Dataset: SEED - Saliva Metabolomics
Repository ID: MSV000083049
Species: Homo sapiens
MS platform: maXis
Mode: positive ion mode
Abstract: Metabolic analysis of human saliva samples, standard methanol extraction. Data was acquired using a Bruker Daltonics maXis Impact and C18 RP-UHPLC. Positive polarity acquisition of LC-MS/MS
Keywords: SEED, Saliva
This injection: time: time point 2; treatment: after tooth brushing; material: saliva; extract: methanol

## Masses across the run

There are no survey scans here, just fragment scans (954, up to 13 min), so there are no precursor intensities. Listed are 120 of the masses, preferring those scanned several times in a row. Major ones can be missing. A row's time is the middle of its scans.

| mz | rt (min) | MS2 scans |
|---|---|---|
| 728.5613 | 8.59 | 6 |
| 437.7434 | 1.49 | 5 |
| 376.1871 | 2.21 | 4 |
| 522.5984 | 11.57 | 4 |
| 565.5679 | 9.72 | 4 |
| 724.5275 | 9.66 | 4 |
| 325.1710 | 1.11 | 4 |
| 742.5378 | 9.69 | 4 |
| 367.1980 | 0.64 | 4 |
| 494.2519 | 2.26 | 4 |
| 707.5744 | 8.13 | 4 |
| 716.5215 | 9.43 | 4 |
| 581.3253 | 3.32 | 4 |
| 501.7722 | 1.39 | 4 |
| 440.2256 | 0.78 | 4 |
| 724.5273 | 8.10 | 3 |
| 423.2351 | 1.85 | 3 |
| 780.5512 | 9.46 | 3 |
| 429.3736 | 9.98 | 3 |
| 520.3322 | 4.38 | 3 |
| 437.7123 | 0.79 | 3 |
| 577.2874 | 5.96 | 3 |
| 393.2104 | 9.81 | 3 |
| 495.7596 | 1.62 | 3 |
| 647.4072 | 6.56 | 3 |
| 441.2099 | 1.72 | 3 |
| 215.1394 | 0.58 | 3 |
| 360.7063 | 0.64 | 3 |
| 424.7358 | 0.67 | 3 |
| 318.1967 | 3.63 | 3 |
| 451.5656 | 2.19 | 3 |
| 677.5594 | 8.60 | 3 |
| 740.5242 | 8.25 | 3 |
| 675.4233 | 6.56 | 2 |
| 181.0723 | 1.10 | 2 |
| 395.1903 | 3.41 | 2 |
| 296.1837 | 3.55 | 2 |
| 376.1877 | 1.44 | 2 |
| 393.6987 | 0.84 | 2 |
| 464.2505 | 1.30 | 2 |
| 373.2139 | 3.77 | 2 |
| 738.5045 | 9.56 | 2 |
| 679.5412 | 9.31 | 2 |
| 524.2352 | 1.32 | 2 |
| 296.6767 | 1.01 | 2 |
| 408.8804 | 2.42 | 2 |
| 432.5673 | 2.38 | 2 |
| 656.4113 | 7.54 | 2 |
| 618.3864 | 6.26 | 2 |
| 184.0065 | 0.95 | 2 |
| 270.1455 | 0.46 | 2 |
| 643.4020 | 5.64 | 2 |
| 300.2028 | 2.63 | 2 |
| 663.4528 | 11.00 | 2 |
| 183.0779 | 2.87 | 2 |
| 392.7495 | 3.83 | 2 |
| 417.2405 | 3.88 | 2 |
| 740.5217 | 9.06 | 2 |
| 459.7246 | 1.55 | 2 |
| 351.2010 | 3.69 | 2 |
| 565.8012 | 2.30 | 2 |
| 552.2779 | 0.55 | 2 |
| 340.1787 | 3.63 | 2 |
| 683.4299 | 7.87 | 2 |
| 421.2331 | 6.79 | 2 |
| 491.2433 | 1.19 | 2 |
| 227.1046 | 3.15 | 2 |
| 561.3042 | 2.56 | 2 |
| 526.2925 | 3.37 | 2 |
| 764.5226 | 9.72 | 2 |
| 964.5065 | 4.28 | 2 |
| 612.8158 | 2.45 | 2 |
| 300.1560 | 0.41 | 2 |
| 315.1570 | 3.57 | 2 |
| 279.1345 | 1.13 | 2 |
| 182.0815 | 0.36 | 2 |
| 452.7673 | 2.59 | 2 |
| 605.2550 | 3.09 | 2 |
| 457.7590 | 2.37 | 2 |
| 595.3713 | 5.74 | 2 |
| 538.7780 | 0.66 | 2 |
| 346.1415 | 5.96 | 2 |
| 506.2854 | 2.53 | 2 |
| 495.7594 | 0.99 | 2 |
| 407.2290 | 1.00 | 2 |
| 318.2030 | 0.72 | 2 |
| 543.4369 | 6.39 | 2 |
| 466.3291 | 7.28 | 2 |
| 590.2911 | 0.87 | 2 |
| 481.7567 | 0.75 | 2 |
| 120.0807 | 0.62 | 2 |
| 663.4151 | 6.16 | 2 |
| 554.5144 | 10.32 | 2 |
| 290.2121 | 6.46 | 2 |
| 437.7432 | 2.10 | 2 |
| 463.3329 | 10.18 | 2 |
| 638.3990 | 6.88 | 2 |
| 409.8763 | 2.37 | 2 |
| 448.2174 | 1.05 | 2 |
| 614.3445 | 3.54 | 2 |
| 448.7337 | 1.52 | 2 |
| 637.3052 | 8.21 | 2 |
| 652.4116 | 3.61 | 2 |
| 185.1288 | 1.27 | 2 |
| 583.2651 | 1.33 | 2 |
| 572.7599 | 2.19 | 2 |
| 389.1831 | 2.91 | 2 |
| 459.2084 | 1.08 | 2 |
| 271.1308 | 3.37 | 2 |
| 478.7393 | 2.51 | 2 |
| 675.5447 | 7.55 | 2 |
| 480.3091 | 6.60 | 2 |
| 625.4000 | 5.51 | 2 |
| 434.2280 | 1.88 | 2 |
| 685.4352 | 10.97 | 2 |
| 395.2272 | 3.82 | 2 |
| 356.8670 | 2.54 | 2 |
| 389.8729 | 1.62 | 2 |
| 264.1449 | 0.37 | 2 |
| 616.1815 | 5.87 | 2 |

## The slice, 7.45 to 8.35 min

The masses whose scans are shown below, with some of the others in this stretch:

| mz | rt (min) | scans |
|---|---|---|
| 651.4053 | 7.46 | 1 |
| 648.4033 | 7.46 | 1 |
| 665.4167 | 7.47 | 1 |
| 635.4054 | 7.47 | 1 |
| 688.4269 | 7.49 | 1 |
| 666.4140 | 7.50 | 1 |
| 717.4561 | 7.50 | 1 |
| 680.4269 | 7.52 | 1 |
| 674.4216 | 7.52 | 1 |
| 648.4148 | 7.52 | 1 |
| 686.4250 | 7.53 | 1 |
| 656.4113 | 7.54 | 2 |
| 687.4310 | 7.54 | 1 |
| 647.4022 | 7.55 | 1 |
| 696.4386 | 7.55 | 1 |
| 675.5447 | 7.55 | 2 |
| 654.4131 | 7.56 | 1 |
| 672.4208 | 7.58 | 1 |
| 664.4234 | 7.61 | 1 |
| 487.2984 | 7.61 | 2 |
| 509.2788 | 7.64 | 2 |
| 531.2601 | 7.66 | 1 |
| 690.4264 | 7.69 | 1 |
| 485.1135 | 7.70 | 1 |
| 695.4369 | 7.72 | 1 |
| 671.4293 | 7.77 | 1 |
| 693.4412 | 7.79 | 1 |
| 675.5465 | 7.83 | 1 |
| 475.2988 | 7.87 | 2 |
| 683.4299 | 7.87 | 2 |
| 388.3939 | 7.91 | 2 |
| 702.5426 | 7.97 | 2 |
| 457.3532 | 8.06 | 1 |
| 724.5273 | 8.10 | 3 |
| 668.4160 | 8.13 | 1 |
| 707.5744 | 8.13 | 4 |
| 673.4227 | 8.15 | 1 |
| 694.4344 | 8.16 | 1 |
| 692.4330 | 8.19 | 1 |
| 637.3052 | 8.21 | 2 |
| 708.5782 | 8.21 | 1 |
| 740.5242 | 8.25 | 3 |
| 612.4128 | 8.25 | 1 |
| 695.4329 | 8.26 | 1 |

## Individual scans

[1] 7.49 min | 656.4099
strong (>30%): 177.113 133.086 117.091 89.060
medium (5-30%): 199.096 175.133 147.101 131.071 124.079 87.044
Small ions: 131.071 C6H11O3+, 117.091 C6H13O2+, 89.060 C4H9O2+, 87.044 C4H7O2+. Possible markers: 89.060 (polyethylene glycol unit). No formula scored well. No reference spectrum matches.

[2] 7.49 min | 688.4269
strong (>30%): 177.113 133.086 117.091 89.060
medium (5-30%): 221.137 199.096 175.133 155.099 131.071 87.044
Best ion formula, uncertain: C35H62NO12+.
Assigned peaks:
87.044: C4H7O2+
89.060: C4H9O2+
117.091: C6H13O2+
131.071: C6H11O3+
175.133: C9H19O3+
199.096: C10H15O4+

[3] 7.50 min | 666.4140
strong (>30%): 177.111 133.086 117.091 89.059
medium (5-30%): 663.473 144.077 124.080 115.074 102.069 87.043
Small ions: 144.077 C5H10N3O2+, 117.091 C6H13O2+, 89.059 C4H9O2+. Possible markers: 89.059 (polyethylene glycol unit). No formula scored well. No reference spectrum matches.

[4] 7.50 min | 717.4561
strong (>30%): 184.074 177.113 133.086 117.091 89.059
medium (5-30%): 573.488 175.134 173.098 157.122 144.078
Small ions: 89.059 C4H9O2+. Possible markers: 89.059 (polyethylene glycol unit). No formula scored well. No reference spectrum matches.

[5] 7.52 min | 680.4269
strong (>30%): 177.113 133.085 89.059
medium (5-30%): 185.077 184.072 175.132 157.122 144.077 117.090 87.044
Small ions: 144.077 C5H10N3O2+, 89.059 C4H9O2+, 87.044 C4H7O2+. Possible markers: 89.059 (polyethylene glycol unit). No formula scored well. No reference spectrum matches.

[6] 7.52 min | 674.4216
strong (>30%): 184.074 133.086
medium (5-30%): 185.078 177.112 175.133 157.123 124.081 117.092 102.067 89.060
A weak lead: PS O-29:4, C35H62NO9P, [M+H]+. What was isolated is the M+2 isotope of that ion.

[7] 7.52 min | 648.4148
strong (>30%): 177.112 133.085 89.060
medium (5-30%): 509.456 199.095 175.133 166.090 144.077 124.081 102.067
Small ions: 144.077 C5H10N3O2+, 89.060 C4H9O2+. Possible markers: 89.060 (polyethylene glycol unit). No formula scored well. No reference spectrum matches.

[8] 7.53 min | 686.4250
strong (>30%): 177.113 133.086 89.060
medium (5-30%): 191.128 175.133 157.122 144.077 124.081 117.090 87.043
Small ions: 89.060 C4H9O2+. Possible markers: 89.060 (polyethylene glycol unit). No formula scored well. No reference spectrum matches.

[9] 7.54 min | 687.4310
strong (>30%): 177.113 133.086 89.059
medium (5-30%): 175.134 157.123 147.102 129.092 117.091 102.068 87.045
Small ions: 157.123 C9H17O2+, 147.102 C7H15O3+, 129.092 C7H13O2+, 89.059 C4H9O2+, 87.045 C4H7O2+. Possible markers: 89.059 (polyethylene glycol unit). No formula scored well. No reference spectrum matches.

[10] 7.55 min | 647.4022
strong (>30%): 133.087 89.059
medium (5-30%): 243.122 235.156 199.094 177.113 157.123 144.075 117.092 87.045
Small ions: 157.123 C9H17O2+, 117.092 C6H13O2+, 89.059 C4H9O2+. Possible markers: 89.059 (polyethylene glycol unit). No formula scored well. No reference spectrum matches.

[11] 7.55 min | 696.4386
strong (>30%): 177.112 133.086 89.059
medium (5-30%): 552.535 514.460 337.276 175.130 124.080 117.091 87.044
Best ion formula, uncertain: C30H66NO16+. Likely class: Organooxygen compounds.
Assigned peaks:
87.044: C4H7O2+
89.059: C4H9O2+
117.091: C6H13O2+
337.276: C24H35N+•

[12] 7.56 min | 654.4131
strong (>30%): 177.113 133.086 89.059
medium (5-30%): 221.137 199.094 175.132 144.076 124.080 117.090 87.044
Best ion formula, uncertain: C35H61NO8P+. Another ion of the same compound would help confirm this.
Assigned peaks:
87.044: C4H7O2+
117.090: C6H13O2+
175.132: C9H19O3+

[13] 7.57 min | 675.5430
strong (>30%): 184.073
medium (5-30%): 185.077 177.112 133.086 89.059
[M+H]+ of SM 32:1;O2, C37H75N2O6P (rule-based lipid annotation).
Assigned peaks:
184.073: C5H15NO4P+

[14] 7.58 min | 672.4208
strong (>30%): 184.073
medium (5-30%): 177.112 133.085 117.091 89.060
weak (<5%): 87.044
C35H63NO9P+; most likely C35H62NO9P as [M+H]+. No structure assigned. Likely class: Glycerophospholipids.
Assigned peaks:
87.044: C4H7O2+
117.091: C6H13O2+
184.073: C5H15NO4P+

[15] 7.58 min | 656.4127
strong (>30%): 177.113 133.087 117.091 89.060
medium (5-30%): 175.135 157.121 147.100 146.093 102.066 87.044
Small ions: 89.060 C4H9O2+, 87.044 C4H7O2+. Possible markers: 89.060 (polyethylene glycol unit). No formula scored well. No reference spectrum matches.

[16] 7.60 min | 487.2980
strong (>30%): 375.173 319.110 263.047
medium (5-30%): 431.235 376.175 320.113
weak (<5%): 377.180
Tentatively CC(C)(C)c1cc2c(c(C(C)(C)C)c1)OP(=O)(O)Oc1c(cc(C(C)(C)C)cc1C(C)(C)C)C2 (C29H43O4P, [M+H]+). Likely class: Organic phosphoric acids and derivatives.
Assigned peaks:
263.047: C13H12O4P+
319.110: C17H20O4P+
375.173: C21H28O4P+
431.235: C25H36O4P+ (C4H8 lost)
Structure candidates for C29H43O4P [M+H]+, most likely first:
CC(C)(C)c1cc2c(c(C(C)(C)C)c1)OP(=O)(O)Oc1c(cc(C(C)(C)C)cc1C(C)(C)C)C2, p=0.53
CC(C)(C)c1ccc2c(C(C)(C)C)c1Cc1c(C(C)(C)C)ccc(c1C(C)(C)C)OP(=O)(O)O2, p=0.04
COP1(=O)Oc2c(cc(C(C)(C)C)cc2C(C)(C)C)-c2cc(C(C)(C)C)cc(C(C)(C)C)c2O1, p=0.04
CC(C)(C)c1cc2c(c(C(C)(C)C)c1)Cc1c(cc(C(C)(C)C)cc1C(C)(C)C)OP(=O)(O)O2, p=0.04
something else, p=0.35

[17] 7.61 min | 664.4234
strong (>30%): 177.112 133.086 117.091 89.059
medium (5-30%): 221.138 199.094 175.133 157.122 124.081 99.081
Small ions: 157.122 C9H17O2+, 117.091 C6H13O2+, 89.059 C4H9O2+. Possible markers: 89.059 (polyethylene glycol unit). No formula scored well. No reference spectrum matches.

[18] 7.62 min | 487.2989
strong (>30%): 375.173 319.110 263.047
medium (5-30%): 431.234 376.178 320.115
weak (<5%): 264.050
Tentatively CC(C)(C)c1cc2c(c(C(C)(C)C)c1)OP(=O)(O)Oc1c(cc(C(C)(C)C)cc1C(C)(C)C)C2 (C29H43O4P, [M+H]+). Likely class: Organic phosphoric acids and derivatives.
Assigned peaks:
263.047: C13H12O4P+
319.110: C17H20O4P+
375.173: C21H28O4P+
431.234: C25H36O4P+ (C4H8 lost)
Structure candidates for C29H43O4P [M+H]+, most likely first:
CC(C)(C)c1cc2c(c(C(C)(C)C)c1)OP(=O)(O)Oc1c(cc(C(C)(C)C)cc1C(C)(C)C)C2, p=0.53
CC(C)(C)c1ccc2c(C(C)(C)C)c1Cc1c(C(C)(C)C)ccc(c1C(C)(C)C)OP(=O)(O)O2, p=0.04
COP1(=O)Oc2c(cc(C(C)(C)C)cc2C(C)(C)C)-c2cc(C(C)(C)C)cc(C(C)(C)C)c2O1, p=0.04
CC(C)(C)c1cc2c(c(C(C)(C)C)c1)Cc1c(cc(C(C)(C)C)cc1C(C)(C)C)OP(=O)(O)O2, p=0.04
something else, p=0.35

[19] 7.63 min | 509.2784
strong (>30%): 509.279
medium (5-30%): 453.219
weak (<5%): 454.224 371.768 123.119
Elutes with scan 16, and the two masses fit one molecule, C29H43O4P, as [M+H]+ there and [M+Na]+ here. That would make the ion C29H43NaO4P+.
Assigned peaks:
453.219: C25H35NaO4P+ (C4H8 lost)
509.279: precursor

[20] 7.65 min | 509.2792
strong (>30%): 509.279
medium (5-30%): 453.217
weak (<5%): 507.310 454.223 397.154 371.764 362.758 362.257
Elutes with scan 16, and the two masses fit one molecule, C29H43O4P, as [M+H]+ there and [M+Na]+ here. Tentatively CC(C)(C)c1cc2c(c(C(C)(C)C)c1)OP(=O)(O)Oc1c(cc(C(C)(C)C)cc1C(C)(C)C)C2 (C29H43O4P, [M+Na]+). Another ion of the same compound would help confirm this.
Assigned peaks:
397.154: C21H27NaO4P+
453.217: C25H35NaO4P+ (C4H8 lost)
509.279: precursor

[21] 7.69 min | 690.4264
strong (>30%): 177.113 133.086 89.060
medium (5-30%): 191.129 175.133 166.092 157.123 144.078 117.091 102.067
Small ions: 157.123 C9H17O2+, 89.060 C4H9O2+. Possible markers: 89.060 (polyethylene glycol unit). No formula scored well. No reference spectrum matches.

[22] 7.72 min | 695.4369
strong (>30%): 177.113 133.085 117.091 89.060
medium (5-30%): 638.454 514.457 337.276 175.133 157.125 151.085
Small ions: 117.091 C6H13O2+, 89.060 C4H9O2+. Possible markers: 89.060 (polyethylene glycol unit). No formula scored well. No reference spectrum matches.

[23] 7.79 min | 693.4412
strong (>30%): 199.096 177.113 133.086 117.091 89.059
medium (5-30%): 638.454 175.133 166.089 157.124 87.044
Small ions: 117.091 C6H13O2+, 89.059 C4H9O2+, 87.044 C4H7O2+. Possible markers: 89.059 (polyethylene glycol unit). No formula scored well. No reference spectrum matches.

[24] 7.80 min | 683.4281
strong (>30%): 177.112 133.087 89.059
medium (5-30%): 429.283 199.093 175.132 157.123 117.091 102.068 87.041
Small ions: 157.123 C9H17O2+, 89.059 C4H9O2+. Possible markers: 89.059 (polyethylene glycol unit). No formula scored well. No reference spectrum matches.

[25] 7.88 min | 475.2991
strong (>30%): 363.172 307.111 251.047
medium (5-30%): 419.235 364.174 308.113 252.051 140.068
C28H44O4P+; most likely C28H43O4P as [M+H]+. No structure assigned. Likely class: Organic phosphoric acids and derivatives.
Assigned peaks:
251.047: C12H12O4P+
307.111: C16H20O4P+
363.172: C20H28O4P+
419.235: C24H36O4P+ (C4H8 lost)

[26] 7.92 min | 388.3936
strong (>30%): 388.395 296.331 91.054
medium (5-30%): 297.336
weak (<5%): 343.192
[M]+ of C27H50N: N-Benzyldimethylstearyl ammonium, CCCCCCCCCCCCCCCCCC[N+](C)(C)Cc1ccccc1, or an isomer much like it. Likely class: Benzene and substituted derivatives.
Assigned peaks:
91.054: C7H7+
296.331: C20H42N+ (C7H8 lost)
388.395: precursor

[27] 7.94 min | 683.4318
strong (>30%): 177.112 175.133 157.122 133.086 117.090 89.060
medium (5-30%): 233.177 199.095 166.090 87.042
Small ions: 89.060 C4H9O2+. Possible markers: 89.060 (polyethylene glycol unit). No formula scored well. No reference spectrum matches.

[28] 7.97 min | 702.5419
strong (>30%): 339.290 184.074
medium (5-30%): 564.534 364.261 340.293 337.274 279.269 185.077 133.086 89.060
Ion formula C39H77NO7P+; adduct and structure open. Likely class: Glycerophospholipids.
Assigned peaks:
184.074: C5H15NO4P+
279.269: C19H35O+
337.274: C21H37O3+
339.290: C21H39O3+
364.261: C18H39NO4P+
564.534: C36H70NO3+

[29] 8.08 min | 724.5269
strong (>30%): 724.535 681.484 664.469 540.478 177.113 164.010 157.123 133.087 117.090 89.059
Small ions: 157.123 C9H17O2+, 89.059 C4H9O2+. Possible markers: 89.059 (polyethylene glycol unit). No formula scored well. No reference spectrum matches.

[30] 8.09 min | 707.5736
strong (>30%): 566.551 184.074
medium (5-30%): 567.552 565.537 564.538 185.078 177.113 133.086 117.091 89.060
Best ion formula, uncertain: C38H80N2O7P+. This scan alone may not settle the call.
Assigned peaks:
117.091: C6H13O2+
184.074: C5H15NO4P+
566.551: C36H72NO3+

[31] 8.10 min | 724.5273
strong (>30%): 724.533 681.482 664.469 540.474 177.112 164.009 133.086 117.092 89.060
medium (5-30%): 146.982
Probably PE O-34:2, C39H76NO7P, as [M+Na]+. This scan alone may not settle the call.
Assigned peaks:
117.092: C6H13O2+
146.982: C2H5NaO4P+
164.009: C2H8NNaO4P+
540.474: C34H63NNaO2+
664.469: C36H68NNaO6P+ (C3H8O lost)
681.482: C37H71NaO7P+ (C2H5N lost)
724.533: precursor

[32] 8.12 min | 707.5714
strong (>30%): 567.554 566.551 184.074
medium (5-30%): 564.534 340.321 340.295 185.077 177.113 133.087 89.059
Ion formula C38H80N2O7P+; adduct and structure open. Likely class: Organic phosphoric acids and derivatives. This scan alone may not settle the call.
Assigned peaks:
184.074: C5H15NO4P+
340.321: C21H42NO2+
564.534: C36H70NO3+
566.551: C36H72NO3+

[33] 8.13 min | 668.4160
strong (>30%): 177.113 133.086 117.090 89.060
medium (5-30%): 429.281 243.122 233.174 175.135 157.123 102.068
Small ions: 89.060 C4H9O2+. Possible markers: 89.060 (polyethylene glycol unit). No formula scored well. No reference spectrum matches.

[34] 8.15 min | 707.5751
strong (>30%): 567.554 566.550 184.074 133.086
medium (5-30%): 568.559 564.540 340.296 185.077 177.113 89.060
Best ion formula, uncertain: C38H80N2O7P+. This scan alone may not settle the call.
Assigned peaks:
184.074: C5H15NO4P+
566.550: C36H72NO3+

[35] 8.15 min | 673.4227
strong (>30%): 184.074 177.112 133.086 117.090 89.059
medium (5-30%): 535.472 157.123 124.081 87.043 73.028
Small ions: 157.123 C9H17O2+, 73.028 C3H5O2+. No formula scored well. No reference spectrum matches.

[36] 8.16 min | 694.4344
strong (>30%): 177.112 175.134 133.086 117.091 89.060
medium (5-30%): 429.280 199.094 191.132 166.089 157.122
Small ions: 157.122 C9H17O2+, 89.060 C4H9O2+. Possible markers: 89.060 (polyethylene glycol unit). No formula scored well. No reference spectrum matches.

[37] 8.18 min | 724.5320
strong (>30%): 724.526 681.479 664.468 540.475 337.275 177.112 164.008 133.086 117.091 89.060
Small ions: 89.060 C4H9O2+. Possible markers: 89.060 (polyethylene glycol unit). No formula scored well. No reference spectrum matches.

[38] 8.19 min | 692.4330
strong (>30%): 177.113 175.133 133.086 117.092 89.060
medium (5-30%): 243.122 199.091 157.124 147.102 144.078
Small ions: 147.102 C7H15O3+, 117.092 C6H13O2+, 89.060 C4H9O2+. Possible markers: 89.060 (polyethylene glycol unit). No formula scored well. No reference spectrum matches.

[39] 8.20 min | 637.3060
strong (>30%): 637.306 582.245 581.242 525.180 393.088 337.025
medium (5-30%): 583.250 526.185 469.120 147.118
Best ion formula, uncertain: C33H51O8P2+.
Assigned peaks:
147.118: C11H15+
393.088: C15H23O8P2+
469.120: C21H27O8P2+
525.180: C25H35O8P2+
581.242: C29H43O8P2+ (C4H8 lost)
637.306: precursor
Structure candidates for C33H50O8P2 [M+H]+, most likely first:
CC(C)(C)c1ccc(OP2(=O)OCC3(CO2)COP(=O)(Oc2ccc(C(C)(C)C)cc2C(C)(C)C)OC3)c(C(C)(C)C)c1, p=0.47
something else, p=0.53

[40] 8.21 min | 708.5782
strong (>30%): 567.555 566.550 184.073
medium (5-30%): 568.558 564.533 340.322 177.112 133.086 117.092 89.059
Small ions: 89.059 C4H9O2+. Possible markers: 89.059 (polyethylene glycol unit). No formula scored well. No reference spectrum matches.

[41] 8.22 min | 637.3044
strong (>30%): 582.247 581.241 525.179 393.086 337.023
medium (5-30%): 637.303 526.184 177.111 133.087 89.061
Best ion formula, uncertain: C33H51O8P2+.
Assigned peaks:
337.023: C11H15O8P2+
393.086: C15H23O8P2+
525.179: C25H35O8P2+
581.241: C29H43O8P2+ (C4H8 lost)
637.303: precursor
Structure candidates for C33H50O8P2 [M+H]+, most likely first:
CC(C)(C)c1ccc(OP2(=O)OCC3(CO2)COP(=O)(Oc2ccc(C(C)(C)C)cc2C(C)(C)C)OC3)c(C(C)(C)C)c1, p=0.47
something else, p=0.53

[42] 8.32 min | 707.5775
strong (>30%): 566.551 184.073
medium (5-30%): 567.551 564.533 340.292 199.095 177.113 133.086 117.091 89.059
Small ions: 117.091 C6H13O2+, 89.059 C4H9O2+. Possible markers: 89.059 (polyethylene glycol unit). No formula scored well. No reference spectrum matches.

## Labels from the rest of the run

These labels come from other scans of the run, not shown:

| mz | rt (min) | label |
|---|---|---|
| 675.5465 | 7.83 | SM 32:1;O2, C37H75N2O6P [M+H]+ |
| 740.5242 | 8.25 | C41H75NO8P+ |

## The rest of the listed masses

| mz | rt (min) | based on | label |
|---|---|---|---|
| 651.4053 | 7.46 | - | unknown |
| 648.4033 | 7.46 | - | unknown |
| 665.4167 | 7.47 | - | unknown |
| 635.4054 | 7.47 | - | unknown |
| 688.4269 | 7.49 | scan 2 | tentatively C35H62NO12+ |
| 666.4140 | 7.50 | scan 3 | unknown |
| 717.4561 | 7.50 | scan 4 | unknown |
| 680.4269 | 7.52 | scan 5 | unknown |
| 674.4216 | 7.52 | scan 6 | perhaps an isotope peak of C35H63NO9P+ |
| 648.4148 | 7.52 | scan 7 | unknown |
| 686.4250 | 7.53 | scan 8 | unknown |
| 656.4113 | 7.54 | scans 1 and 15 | unknown |
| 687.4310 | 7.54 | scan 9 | unknown |
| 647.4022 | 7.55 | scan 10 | unknown |
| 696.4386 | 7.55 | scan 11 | tentatively C30H66NO16+ |
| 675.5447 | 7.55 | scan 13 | SM 32:1;O2, C37H75N2O6P [M+H]+ |
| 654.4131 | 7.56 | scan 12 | tentatively C35H61NO8P+ |
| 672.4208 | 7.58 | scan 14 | probably C35H62NO9P [M+H]+ |
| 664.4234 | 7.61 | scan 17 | unknown |
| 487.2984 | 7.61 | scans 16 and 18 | tentatively CC(C)(C)c1cc2c(c(C(C)(C)C)c1)OP(=O)(O)Oc1c(cc(C(C)(C)C)cc1C(C)(C)C)C2, C29H43O4P [M+H]+, usually a lab contaminant |
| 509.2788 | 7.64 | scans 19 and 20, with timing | probably [M+Na]+ of the molecule that gives 487.2984 (C29H43O4P), usually a lab contaminant |
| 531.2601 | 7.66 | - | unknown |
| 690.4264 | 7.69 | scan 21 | unknown |
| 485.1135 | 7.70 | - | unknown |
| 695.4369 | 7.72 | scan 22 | unknown |
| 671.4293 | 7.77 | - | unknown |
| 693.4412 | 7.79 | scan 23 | unknown |
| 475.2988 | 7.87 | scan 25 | probably C28H43O4P [M+H]+ |
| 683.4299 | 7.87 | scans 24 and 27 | unknown |
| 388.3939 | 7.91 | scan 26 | N-Benzyldimethylstearyl ammonium or an isomer, C27H50N [M]+, usually a lab contaminant |
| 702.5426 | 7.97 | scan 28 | C39H77NO7P+ |
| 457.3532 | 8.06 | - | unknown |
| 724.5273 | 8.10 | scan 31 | likely PE O-34:2, C39H76NO7P [M+Na]+ |
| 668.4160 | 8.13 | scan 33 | unknown |
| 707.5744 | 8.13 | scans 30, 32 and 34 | tentatively C38H80N2O7P+ |
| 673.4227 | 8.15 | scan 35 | unknown |
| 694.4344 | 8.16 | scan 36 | unknown |
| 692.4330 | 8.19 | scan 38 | unknown |
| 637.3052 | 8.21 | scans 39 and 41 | tentatively C33H51O8P2+ |
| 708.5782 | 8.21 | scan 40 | unknown |
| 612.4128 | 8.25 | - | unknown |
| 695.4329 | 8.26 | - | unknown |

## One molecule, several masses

- At 7.61 min, 2 masses probably come from one molecule, tentatively CC(C)(C)c1cc2c(c(C(C)(C)C)c1)OP(=O)(O)Oc1c(cc(C(C)(C)C)cc1C(C)(C)C)C2 (C29H43O4P), usually a lab contaminant: 487.2984 [M+H]+ and 509.2788 [M+Na]+.